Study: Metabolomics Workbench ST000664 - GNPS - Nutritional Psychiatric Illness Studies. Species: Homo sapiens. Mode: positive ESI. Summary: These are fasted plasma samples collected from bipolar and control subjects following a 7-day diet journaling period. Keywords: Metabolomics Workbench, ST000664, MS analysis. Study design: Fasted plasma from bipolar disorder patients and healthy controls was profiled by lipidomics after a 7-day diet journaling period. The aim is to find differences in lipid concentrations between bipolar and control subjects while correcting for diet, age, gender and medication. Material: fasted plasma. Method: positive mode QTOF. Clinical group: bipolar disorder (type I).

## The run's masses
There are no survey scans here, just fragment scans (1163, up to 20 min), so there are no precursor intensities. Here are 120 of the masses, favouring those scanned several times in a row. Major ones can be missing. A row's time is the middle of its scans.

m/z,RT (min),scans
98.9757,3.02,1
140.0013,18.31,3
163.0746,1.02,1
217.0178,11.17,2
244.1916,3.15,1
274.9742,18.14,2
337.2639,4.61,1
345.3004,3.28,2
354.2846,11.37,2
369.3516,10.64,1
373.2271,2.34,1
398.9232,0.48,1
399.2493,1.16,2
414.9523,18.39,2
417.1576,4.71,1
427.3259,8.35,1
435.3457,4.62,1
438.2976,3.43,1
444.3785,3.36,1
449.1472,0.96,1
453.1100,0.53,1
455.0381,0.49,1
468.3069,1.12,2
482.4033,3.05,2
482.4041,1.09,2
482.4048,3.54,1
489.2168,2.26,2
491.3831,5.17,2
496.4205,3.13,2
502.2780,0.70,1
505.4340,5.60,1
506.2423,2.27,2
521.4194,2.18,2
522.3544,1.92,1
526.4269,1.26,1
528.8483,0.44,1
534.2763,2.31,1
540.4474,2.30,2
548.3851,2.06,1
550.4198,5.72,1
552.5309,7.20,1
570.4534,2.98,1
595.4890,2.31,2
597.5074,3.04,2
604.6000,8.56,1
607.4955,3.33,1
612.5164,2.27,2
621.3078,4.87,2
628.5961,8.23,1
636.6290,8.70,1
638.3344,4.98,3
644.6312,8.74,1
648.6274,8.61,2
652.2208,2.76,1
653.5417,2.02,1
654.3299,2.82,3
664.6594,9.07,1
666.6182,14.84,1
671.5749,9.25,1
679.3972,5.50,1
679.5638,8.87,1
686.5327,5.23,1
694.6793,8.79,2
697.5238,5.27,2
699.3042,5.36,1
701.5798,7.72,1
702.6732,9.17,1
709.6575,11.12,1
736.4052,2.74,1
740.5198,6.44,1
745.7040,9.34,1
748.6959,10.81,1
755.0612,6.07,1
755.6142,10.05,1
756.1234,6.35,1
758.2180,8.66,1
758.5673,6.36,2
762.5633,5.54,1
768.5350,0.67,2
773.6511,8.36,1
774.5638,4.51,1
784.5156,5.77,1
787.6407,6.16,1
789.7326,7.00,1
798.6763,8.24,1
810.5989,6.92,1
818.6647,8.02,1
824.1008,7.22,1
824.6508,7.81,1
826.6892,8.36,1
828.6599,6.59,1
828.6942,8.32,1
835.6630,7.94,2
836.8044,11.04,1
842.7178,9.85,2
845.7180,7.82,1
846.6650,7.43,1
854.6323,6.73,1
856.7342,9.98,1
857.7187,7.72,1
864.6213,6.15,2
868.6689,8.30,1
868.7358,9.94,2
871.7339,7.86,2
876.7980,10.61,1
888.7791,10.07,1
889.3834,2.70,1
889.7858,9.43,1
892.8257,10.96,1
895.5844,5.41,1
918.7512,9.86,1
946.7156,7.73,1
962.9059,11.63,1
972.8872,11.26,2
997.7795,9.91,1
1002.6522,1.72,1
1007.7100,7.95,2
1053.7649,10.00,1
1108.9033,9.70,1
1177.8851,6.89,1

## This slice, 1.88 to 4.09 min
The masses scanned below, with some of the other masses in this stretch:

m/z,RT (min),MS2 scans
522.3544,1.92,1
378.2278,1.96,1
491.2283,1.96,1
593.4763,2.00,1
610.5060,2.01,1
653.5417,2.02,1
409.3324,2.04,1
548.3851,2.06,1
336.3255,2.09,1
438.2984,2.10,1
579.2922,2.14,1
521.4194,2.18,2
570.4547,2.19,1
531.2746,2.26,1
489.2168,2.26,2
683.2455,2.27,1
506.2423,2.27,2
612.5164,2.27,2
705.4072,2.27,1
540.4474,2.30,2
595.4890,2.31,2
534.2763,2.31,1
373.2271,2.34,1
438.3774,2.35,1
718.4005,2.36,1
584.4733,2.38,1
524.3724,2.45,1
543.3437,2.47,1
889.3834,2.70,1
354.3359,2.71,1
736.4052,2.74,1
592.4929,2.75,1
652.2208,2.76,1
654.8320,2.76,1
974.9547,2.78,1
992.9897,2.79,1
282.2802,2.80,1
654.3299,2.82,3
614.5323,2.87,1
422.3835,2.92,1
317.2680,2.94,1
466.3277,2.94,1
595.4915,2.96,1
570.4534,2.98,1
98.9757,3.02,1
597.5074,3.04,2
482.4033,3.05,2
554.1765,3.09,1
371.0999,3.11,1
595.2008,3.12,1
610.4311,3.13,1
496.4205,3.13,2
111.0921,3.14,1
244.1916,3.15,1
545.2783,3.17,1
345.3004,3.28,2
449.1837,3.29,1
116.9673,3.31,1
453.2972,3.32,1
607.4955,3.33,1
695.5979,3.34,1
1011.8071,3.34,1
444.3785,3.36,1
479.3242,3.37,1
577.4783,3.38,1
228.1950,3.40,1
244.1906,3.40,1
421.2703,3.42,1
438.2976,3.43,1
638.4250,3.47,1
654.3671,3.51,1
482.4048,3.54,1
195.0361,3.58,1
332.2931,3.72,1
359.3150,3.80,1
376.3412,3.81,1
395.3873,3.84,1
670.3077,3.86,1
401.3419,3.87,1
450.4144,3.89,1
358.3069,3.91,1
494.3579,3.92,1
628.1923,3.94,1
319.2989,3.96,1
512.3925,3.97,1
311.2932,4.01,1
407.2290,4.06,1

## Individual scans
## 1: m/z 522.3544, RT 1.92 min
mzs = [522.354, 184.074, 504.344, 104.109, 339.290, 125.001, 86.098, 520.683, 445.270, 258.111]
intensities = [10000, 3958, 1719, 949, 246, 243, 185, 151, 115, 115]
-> Lipid: LPC 18:1 (C26H52NO7P, [M+H]+).
Fragment ions:
- 522.354 precursor
- 504.344 C26H51NO6P+ loss of H2O
- 339.290 C21H39O3+
- 184.074 C5H15NO4P+
- 125.001 C2H6O4P+

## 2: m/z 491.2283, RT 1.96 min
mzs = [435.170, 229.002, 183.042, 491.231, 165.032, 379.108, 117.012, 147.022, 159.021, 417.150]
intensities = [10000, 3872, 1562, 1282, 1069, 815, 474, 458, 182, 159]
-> Ion formula probably C23H41O7P2+. Estimated probability 0.59.
Fragment ions:
- 491.231 precursor
- 435.170 C19H33O7P2+ loss of C4H8
- 379.108 C15H25O7P2+
- 229.002 C5H11O6P2+
- 165.032 C5H10O4P+
- 147.022 C5H8O3P+

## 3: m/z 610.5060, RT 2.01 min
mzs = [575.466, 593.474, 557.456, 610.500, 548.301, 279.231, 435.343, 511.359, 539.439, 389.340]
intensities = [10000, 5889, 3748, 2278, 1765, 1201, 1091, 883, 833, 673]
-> C36H68NO6+; most likely C36H64O6 as [M+NH4]+. No structure assigned. Estimated probability 0.95.
Fragment ions:
- 610.500 precursor
- 575.466 C36H63O5+ loss of H2O + NH3
- 557.456 C36H61O4+ loss of 2 H2O + NH3
- 389.340 C26H45O2+
- 279.231 C18H31O2+

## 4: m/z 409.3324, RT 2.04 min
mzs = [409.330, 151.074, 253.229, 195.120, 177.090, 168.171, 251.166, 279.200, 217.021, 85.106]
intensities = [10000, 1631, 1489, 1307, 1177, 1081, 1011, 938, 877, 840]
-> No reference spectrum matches. No confident formula.

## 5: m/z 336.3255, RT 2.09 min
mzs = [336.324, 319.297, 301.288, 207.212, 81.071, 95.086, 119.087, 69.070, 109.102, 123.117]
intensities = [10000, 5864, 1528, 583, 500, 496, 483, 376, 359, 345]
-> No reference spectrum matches. No confident formula. By mass alone: 123.117 C9H15+, 119.087 C9H11+, 109.102 C8H13+, 95.086 C7H11+, 81.071 C6H9+, 69.070 C5H9+.

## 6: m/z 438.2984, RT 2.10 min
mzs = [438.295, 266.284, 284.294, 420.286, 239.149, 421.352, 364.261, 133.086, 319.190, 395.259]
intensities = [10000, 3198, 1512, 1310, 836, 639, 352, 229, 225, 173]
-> Tentative: LPE O-16:1 (C21H44NO6P, [M+H]+). Class: ether lysophosphatidylethanolamine.
Fragment ions:
- 438.295 precursor
- 420.286 C21H43NO5P+ loss of H2O
- 364.261 C18H39NO4P+ loss of C3H6O2
- 284.294 C18H38NO+
- 266.284 C18H36N+

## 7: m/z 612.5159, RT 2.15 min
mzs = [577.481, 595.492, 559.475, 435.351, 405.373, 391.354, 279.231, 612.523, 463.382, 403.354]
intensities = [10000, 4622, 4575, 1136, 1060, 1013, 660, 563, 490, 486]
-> C36H70NO6+; most likely C36H66O6 as [M+NH4]+. No structure assigned. Estimated probability 0.85.
Fragment ions:
- 612.523 precursor
- 595.492 C36H67O6+ loss of NH3
- 577.481 C36H65O5+ loss of H2O + NH3
- 559.475 C36H63O4+ loss of 2 H2O + NH3
- 405.373 C27H49O2+
- 279.231 C18H31O2+

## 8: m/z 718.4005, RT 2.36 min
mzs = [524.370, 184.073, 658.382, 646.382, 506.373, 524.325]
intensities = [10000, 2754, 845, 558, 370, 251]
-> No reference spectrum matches. Ranked ion formulas (unconfirmed): C35H60NO14+, score 0.10.

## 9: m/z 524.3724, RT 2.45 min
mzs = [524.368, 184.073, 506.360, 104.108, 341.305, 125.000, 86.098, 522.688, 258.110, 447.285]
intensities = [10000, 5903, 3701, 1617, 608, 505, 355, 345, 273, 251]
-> Lipid LPC 18:0 (C26H54NO7P, [M+H]+), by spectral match. Compound class: lysophosphatidylcholine.
Fragment ions:
- 524.368 precursor
- 506.360 C26H53NO6P+ loss of H2O
- 447.285 C23H44O6P+
- 341.305 C21H41O3+
- 258.110 C8H21NO6P+
- 184.073 C5H15NO4P+
- 125.000 C2H6O4P+
- 104.108 C5H14NO+
- 86.098 C5H12N+

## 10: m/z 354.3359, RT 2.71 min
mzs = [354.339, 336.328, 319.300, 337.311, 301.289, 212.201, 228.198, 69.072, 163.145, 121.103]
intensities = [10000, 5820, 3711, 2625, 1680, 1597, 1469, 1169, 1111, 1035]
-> Composition C22H44NO2+; not identified further. Estimated probability 1.00.
Fragment ions:
- 354.339 precursor
- 337.311 C22H41O2+ loss of NH3
- 336.328 C22H42NO+ loss of H2O
- 319.300 C22H39O+ loss of H2O + NH3
- 301.289 C22H37+ loss of 2 H2O + NH3
- 228.198 C13H26NO2+
- 212.201 C13H26NO+

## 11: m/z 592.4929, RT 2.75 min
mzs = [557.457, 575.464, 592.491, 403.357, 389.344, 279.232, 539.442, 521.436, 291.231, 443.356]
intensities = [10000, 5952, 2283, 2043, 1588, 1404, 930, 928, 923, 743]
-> C36H66NO5+; most likely C36H62O5 as [M+NH4]+. No structure assigned. Estimated probability 0.91.
Fragment ions:
- 592.491 precursor
- 557.457 C36H61O4+ loss of H2O + NH3
- 521.436 C36H57O2+
- 403.357 C27H47O2+
- 389.344 C26H45O2+
- 291.231 C19H31O2+
- 279.232 C18H31O2+

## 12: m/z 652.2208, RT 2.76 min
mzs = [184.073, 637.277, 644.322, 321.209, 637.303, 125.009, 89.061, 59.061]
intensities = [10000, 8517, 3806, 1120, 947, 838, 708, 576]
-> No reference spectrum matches. No confident formula. By mass alone: 89.061 C4H9O2+, 59.061 C2H7N2+.

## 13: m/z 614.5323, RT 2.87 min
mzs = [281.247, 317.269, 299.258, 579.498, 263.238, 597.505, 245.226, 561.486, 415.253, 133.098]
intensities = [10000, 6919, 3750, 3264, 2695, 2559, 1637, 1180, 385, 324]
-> C36H72NO6+; most likely C36H68O6 as [M+NH4]+. No structure assigned. Estimated probability 0.91.
Fragment ions:
- 579.498 C36H67O5+ loss of H2O + NH3
- 561.486 C36H65O4+ loss of 2 H2O + NH3
- 317.269 C18H37O4+
- 299.258 C18H35O3+
- 281.247 C18H33O2+
- 263.238 C18H31O+
- 245.226 C18H29+

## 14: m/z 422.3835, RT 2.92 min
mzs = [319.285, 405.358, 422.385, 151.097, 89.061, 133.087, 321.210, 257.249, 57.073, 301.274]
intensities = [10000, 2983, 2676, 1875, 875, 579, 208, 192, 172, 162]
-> C23H52NO5+; most likely C23H48O5 as [M+NH4]+. No structure assigned. Estimated probability 0.97. Likely class: Organooxygen compounds.
Fragment ions:
- 422.385 precursor
- 405.358 C23H49O5+ loss of NH3
- 319.285 C18H39O4+
- 151.097 C6H15O4+

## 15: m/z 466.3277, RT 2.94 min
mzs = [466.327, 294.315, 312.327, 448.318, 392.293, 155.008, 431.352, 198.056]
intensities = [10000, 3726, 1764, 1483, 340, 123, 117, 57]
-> C23H49NO6P+; most likely C23H48NO6P as [M+H]+. No structure assigned. Estimated probability 0.98. Likely class: Glycerophospholipids.
Fragment ions:
- 466.327 precursor
- 448.318 C23H47NO5P+ loss of H2O
- 392.293 C20H43NO4P+ loss of C3H6O2
- 312.327 C20H42NO+
- 294.315 C20H40N+

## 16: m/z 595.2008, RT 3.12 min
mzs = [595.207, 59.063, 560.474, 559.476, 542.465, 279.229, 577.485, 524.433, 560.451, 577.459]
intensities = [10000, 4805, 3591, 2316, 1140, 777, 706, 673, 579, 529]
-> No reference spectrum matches. No confident formula.

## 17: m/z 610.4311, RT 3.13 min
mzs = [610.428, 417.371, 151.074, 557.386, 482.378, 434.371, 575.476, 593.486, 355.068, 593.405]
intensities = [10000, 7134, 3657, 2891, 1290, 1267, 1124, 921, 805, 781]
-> C34H60NO8+; most likely C34H56O8 as [M+NH4]+. No structure assigned. Estimated probability 0.95. Likely class: Prenol lipids.
Chance of each structure for C34H56O8 [M+NH4]+:
- 0.19 Cc1c(OC2OC(C(=O)O)C(O)C(O)C2O)cc2c(c1C)OC(C)(CCCC(C)CCCC(C)CCCC(C)C)CC2 (in silico)
- 0.81 something else
Fragment ions:
- 610.428 precursor
- 593.405 C34H57O8+ loss of NH3
- 557.386 C34H53O6+ loss of 2 H2O + NH3
- 482.378 C32H50O3+•
- 417.371 C28H49O2+

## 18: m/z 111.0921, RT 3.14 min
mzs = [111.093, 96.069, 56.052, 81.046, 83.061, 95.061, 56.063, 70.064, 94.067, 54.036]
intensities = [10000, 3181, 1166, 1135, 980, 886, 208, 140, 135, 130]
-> Composition C6H11N2+; not identified further. Estimated probability 1.00. Likely class: Azoles.
Fragment ions:
- 111.093 precursor
- 95.061 C5H7N2+ loss of CH4
- 83.061 C4H7N2+ loss of C2H4
- 81.046 C4H5N2+ loss of C2H6
- 70.064 C4H8N+ loss of C2H3N

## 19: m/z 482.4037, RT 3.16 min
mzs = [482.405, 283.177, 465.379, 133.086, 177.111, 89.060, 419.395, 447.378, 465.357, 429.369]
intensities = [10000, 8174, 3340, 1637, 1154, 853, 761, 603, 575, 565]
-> C25H56NO7+; most likely C25H52O7 as [M+NH4]+. No structure assigned. Estimated probability 0.92. Likely class: Organooxygen compounds.
Chance of each structure for C25H52O7 [M+NH4]+:
- 0.20 CCCCCCCCCCCCCOCCOCCOCCOCCOCCOCCO
- 0.10 CCCCCCCCCCCC(C)OCCOCCOCCOCCOCCOCCO (in silico)
- 0.70 something else
Fragment ions:
- 482.405 precursor
- 465.379 C25H53O7+ loss of NH3
- 283.177 C12H27O7+

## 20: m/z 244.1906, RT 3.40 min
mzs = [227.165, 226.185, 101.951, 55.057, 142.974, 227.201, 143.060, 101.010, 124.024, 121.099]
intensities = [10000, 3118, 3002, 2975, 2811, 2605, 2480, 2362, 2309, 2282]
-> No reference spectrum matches. No confident formula. Mass differences fit NH3 to 227.165.

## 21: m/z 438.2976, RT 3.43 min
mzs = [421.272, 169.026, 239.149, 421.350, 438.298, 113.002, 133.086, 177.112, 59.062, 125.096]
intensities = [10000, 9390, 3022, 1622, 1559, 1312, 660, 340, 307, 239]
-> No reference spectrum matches. Ranked ion formulas (unconfirmed): C21H45NO6P+, score 0.54. Assuming C21H45NO6P+: fragment formulas: 421.272 C21H42O6P+, 169.026 C4H10O5P+. Mass differences fit NH3 to 421.272.

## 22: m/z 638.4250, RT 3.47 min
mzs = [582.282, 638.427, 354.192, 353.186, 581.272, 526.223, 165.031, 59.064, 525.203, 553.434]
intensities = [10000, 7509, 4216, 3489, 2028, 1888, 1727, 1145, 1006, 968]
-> Ion formula probably C35H60NO9+. A better scan would help confirm this.

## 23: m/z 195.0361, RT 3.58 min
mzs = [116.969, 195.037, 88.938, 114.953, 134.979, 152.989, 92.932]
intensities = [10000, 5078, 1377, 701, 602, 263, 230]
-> Likely inorganic or metal-containing ion. Estimated probability 0.80.

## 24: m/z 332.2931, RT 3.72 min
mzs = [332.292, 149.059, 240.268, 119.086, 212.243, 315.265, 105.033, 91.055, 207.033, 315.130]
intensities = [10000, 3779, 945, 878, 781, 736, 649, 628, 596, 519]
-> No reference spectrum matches. No confident formula. By mass alone: 119.086 C9H11+, 91.055 C7H7+. Possible markers: 91.055 (benzyl or tropylium).

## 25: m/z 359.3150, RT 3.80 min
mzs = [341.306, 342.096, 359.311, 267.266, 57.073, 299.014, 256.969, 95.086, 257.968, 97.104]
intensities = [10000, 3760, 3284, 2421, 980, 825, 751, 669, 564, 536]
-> Tentatively the lipid MG 18:0 (C21H42O4, [M+H]+). A better scan would help confirm this. Estimated probability 0.60.
Fragment ions:
- 341.306 C21H41O3+ loss of H2O
- 95.086 C7H11+

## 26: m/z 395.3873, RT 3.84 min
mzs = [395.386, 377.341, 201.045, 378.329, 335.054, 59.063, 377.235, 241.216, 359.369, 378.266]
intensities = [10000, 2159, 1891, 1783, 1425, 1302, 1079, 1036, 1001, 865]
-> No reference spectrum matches. No confident formula. Mass differences fit 2 H2O to 359.369.

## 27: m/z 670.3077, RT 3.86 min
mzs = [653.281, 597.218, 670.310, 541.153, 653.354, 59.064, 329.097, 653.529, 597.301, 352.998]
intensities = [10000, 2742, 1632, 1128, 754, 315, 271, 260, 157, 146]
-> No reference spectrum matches. Ranked ion formulas (unconfirmed): C32H48NO14+, score 0.10.

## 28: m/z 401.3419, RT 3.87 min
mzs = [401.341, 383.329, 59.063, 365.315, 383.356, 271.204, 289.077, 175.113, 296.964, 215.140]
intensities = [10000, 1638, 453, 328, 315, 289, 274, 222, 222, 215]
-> Ion formula probably C27H45O2+.

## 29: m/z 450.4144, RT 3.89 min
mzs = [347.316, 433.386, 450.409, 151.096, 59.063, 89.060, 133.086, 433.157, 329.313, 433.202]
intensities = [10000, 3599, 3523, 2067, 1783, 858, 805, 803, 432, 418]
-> C25H56NO5+; most likely C25H52O5 as [M+NH4]+. No structure assigned. A better scan would help confirm this. Estimated probability 0.75.
Fragment ions:
- 347.316 C20H43O4+
- 151.096 C6H15O4+

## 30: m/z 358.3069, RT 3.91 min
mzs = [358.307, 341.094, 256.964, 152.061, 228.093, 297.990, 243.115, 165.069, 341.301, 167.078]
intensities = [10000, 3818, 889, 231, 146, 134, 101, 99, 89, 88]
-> Composition C22H41NNaO+; not identified further. Another ion of the same compound would help confirm this.

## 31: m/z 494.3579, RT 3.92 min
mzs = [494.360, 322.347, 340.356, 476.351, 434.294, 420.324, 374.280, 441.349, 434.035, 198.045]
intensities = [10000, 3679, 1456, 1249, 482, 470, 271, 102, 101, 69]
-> Likely the lipid LPE O-20:1 (C25H52NO6P, [M+H]+). Estimated probability 0.90.
Fragment ions:
- 494.360 precursor
- 476.351 C25H51NO5P+ loss of H2O
- 420.324 C22H47NO4P+ loss of C3H6O2
- 322.347 C22H44N+

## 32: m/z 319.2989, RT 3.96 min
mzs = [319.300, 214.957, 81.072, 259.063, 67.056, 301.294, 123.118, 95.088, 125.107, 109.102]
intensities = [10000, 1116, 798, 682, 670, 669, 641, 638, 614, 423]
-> Ion formula probably C22H39O+. Another ion of the same compound would help confirm this.

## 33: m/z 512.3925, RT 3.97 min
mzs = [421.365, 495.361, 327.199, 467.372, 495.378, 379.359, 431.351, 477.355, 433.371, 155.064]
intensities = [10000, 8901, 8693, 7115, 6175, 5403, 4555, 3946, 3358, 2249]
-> Composition C29H54NO6+; not identified further. A better scan would help confirm this.

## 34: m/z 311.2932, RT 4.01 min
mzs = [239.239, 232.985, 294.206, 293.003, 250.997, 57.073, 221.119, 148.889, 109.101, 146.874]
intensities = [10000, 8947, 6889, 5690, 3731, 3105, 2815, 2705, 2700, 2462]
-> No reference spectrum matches. No confident formula. By mass alone: 109.101 C8H13+.

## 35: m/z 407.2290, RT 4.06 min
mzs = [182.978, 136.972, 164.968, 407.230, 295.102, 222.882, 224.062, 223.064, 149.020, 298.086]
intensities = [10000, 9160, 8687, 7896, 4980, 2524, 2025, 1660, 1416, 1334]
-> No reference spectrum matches. No confident formula.

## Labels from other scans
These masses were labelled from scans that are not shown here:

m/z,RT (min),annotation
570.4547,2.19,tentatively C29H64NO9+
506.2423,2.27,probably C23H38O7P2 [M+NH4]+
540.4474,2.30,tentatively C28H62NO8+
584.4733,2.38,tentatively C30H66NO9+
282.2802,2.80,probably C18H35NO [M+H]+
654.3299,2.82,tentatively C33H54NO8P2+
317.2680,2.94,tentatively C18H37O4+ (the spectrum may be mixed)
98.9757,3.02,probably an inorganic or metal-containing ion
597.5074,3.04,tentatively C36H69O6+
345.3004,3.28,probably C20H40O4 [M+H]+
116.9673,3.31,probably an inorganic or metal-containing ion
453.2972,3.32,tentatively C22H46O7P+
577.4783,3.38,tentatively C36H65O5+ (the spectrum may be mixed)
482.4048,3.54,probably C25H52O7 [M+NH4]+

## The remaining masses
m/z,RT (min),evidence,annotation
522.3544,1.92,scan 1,"LPC 18:1, C26H52NO7P [M+H]+"
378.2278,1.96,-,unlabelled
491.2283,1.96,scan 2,tentatively C23H41O7P2+
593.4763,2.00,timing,probably [M+H]+ of the molecule that gives 610.5060 (C36H64O6)
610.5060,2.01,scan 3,probably C36H64O6 [M+NH4]+
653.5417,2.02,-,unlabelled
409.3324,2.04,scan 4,unlabelled
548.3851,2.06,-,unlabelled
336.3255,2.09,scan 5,unlabelled
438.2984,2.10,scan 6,"tentatively LPE O-16:1 or an isomer, C21H44NO6P [M+H]+"
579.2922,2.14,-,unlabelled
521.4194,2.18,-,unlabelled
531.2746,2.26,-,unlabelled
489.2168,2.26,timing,probably [M+H]+ of the molecule that gives 506.2423 (C23H38O7P2)
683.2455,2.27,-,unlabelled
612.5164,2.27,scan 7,probably C36H66O6 [M+NH4]+
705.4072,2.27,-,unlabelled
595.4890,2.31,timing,probably [M+H]+ of the molecule that gives 612.5164 (C36H66O6)
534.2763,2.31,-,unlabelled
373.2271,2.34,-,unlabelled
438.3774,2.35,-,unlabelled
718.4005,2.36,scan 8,unlabelled
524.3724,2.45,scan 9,"putatively LPC 18:0, C26H54NO7P [M+H]+"
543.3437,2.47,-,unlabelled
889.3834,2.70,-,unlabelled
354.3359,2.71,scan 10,C22H44NO2+
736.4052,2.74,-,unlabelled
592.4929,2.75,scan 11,probably C36H62O5 [M+NH4]+
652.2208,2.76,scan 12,unlabelled
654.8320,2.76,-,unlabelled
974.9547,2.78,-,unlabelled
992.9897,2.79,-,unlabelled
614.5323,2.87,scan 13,probably C36H68O6 [M+NH4]+
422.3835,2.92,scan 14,probably C23H48O5 [M+NH4]+
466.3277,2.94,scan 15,probably C23H48NO6P [M+H]+
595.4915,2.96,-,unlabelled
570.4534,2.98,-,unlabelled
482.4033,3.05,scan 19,probably C25H52O7 [M+NH4]+
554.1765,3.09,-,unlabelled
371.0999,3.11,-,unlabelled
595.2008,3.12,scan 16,unlabelled
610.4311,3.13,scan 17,probably C34H56O8 [M+NH4]+
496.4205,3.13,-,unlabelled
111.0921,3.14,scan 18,C6H11N2+
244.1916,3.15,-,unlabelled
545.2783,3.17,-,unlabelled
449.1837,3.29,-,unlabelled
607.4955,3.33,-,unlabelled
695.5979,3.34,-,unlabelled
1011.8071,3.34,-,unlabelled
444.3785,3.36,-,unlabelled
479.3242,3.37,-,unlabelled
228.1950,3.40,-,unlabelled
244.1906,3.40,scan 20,unlabelled
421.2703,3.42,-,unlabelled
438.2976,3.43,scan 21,unlabelled
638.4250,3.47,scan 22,tentatively C35H60NO9+
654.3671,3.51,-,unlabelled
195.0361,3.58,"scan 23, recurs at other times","probably an inorganic or metal-containing ion (perhaps background, or a peak's tail)"
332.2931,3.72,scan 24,unlabelled
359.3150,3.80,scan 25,"tentatively MG 18:0, C21H42O4 [M+H]+"
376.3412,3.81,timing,probably [M+NH4]+ of the molecule that gives 359.3150 (tentatively MG 18:0)
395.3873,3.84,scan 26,unlabelled
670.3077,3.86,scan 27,unlabelled
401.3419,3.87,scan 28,tentatively C27H45O2+
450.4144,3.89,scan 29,probably C25H52O5 [M+NH4]+
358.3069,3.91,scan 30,probably C22H41NNaO+
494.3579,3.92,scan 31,"likely LPE O-20:1, C25H52NO6P [M+H]+"
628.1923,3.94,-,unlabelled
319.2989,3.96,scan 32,tentatively C22H39O+
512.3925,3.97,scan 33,probably C29H54NO6+
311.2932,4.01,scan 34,unlabelled
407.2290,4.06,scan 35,unlabelled

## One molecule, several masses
- At 2.01 min, 2 masses probably come from one molecule, C36H64O6: 610.5060 [M+NH4]+ and 593.4763 [M+H]+.
- At 2.27 min, 2 masses probably come from one molecule, C23H38O7P2: 506.2423 [M+NH4]+ and 489.2168 [M+H]+.
- At 2.27 min, 2 masses probably come from one molecule, C36H66O6: 612.5164 [M+NH4]+ and 595.4890 [M+H]+.
- At 3.80 min, 2 masses probably come from one molecule, tentatively MG 18:0 (C21H42O4): 359.3150 [M+H]+ and 376.3412 [M+NH4]+.